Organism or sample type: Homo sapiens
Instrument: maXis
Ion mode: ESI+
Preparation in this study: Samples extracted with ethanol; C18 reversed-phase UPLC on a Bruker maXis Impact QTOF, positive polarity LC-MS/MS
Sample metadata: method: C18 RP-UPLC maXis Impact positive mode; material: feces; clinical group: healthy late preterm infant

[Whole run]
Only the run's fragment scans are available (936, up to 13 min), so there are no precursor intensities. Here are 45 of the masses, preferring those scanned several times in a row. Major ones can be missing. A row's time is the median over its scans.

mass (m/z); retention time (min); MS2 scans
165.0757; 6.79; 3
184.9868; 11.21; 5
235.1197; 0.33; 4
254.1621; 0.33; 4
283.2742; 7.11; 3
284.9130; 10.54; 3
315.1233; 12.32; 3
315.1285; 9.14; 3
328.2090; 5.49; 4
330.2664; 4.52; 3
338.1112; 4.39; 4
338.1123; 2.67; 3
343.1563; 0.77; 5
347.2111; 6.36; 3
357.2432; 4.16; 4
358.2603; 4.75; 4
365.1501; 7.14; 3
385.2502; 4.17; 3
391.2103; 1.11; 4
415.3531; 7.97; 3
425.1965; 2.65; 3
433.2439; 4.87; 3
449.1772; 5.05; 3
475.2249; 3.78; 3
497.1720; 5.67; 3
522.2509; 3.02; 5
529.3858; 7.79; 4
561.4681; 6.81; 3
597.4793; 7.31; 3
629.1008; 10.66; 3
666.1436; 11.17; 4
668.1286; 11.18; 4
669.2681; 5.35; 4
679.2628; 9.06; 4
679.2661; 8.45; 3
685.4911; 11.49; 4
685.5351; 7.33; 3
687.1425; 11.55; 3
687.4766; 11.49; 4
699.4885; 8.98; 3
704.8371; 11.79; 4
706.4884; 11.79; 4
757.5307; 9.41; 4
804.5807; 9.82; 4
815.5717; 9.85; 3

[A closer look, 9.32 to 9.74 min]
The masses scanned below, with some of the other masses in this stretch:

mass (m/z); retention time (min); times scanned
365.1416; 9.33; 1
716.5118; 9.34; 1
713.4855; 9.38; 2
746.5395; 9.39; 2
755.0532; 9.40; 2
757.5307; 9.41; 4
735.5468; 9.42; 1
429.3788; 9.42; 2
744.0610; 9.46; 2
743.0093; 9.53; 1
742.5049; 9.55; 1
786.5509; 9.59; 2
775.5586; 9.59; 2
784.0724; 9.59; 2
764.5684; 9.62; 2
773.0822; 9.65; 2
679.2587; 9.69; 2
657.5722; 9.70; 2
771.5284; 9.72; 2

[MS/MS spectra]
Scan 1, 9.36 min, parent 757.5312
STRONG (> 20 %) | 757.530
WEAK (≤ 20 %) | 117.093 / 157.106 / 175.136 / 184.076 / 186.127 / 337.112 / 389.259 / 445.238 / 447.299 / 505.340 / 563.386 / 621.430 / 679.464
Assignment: Ion formula probably C42H75N2NaO6P+. Another ion of the same compound would help confirm this.
Fragment ions:
- m/z 757.530 C42H75N2NaO6P+ (precursor)
- m/z 184.076 C12H10NO+
- m/z 117.093 C6H13O2+

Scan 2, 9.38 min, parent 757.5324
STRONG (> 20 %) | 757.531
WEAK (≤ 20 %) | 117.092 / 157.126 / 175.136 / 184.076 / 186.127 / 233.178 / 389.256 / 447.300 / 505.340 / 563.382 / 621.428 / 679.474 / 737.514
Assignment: Ion formula probably C42H75N2NaO6P+. Another ion of the same compound would help confirm this.
Fragment ions:
- m/z 757.531 C42H75N2NaO6P+ (precursor)
- m/z 117.092 C6H13O2+

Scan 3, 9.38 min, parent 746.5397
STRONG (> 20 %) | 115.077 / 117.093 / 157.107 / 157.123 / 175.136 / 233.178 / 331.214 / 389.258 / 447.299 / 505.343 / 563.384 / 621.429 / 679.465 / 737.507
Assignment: Fragments with one fitting formula: 117.093 C6H13O2+. Ranked ion formulas (unconfirmed): C40H76NO11+ 0.16. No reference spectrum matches.

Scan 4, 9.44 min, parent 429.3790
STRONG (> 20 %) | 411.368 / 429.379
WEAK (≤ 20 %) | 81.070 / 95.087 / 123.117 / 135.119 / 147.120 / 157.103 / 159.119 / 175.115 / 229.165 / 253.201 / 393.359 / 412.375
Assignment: Neutral losses: H2O to 411.368, 2 H2O to 393.359. Fragments with one fitting formula: 135.119 C10H15+, 95.087 C7H11+. No confident formula. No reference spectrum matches.

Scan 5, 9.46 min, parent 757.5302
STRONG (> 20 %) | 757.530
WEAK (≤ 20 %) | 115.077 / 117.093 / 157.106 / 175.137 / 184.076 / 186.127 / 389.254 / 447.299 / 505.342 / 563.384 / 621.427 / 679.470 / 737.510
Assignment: Ion formula probably C42H75N2NaO6P+. Another ion of the same compound would help confirm this.
Fragment ions:
- m/z 757.530 C42H75N2NaO6P+ (precursor)
- m/z 184.076 C12H10NO+
- m/z 117.093 C6H13O2+
- m/z 115.077 C6H11O2+

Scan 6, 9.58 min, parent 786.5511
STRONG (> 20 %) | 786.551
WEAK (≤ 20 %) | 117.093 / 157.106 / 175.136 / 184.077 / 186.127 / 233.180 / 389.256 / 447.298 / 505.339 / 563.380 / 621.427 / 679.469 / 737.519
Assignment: Tentatively the lipid PC O-36:6 (C44H78NO7P, [M+Na]+). Another ion of the same compound would help confirm this.
Fragment ions:
- m/z 786.551 C44H78NNaO7P+ (precursor)
- m/z 184.077 C12H10NO+
- m/z 117.093 C6H13O2+

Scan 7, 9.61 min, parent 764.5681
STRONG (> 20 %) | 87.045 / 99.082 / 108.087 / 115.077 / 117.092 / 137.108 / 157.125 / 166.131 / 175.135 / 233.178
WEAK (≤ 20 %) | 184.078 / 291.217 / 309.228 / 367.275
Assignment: Appears at about the same time as scan 6, and together they fit one molecule, C44H78NO7P, as [M+Na]+ there and [M+H]+ here. The ion is then C44H79NO7P+.
Fragment ions:
- m/z 184.078 C12H10NO+
- m/z 117.092 C6H13O2+
- m/z 115.077 C6H11O2+
- m/z 99.082 C6H11O+
- m/z 87.045 C4H7O2+

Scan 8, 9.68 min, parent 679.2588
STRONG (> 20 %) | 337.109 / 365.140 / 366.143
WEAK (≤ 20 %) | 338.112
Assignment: Ranked ion formulas (unconfirmed): C33H43O15+ 0.41; C31H44NaO15+ 0.10. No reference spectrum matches.

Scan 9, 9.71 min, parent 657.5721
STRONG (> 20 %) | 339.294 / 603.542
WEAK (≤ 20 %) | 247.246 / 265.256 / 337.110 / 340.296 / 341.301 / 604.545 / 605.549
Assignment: Ion formula probably C39H77O7+.
Fragment ions:
- m/z 603.542 C39H71O4+ (3 H2O lost)
- m/z 339.294 C21H39O3+
- m/z 265.256 C18H33O+
- m/z 247.246 C18H31+

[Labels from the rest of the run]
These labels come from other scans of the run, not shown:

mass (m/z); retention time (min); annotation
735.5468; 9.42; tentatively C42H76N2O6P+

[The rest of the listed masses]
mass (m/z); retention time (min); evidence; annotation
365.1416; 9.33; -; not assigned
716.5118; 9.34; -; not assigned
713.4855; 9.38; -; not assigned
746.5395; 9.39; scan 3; not assigned
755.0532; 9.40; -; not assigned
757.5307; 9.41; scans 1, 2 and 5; tentatively C42H75N2NaO6P+
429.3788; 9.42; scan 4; not assigned
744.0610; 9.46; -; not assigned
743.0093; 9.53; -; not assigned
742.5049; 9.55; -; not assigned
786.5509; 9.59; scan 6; tentatively PC O-36:6, C44H78NO7P [M+Na]+
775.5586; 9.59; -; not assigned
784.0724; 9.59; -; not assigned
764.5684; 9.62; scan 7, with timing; probably [M+H]+ of the molecule that gives 786.5509 (tentatively PC O-36:6)
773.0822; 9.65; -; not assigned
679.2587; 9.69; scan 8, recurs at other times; not assigned (perhaps background, or a peak's tail)
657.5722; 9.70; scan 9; tentatively C39H77O7+
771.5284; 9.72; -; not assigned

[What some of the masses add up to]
- At 9.59 min, 2 masses probably come from one molecule, tentatively PC O-36:6 (C44H78NO7P): 786.5509 [M+Na]+ and 764.5684 [M+H]+.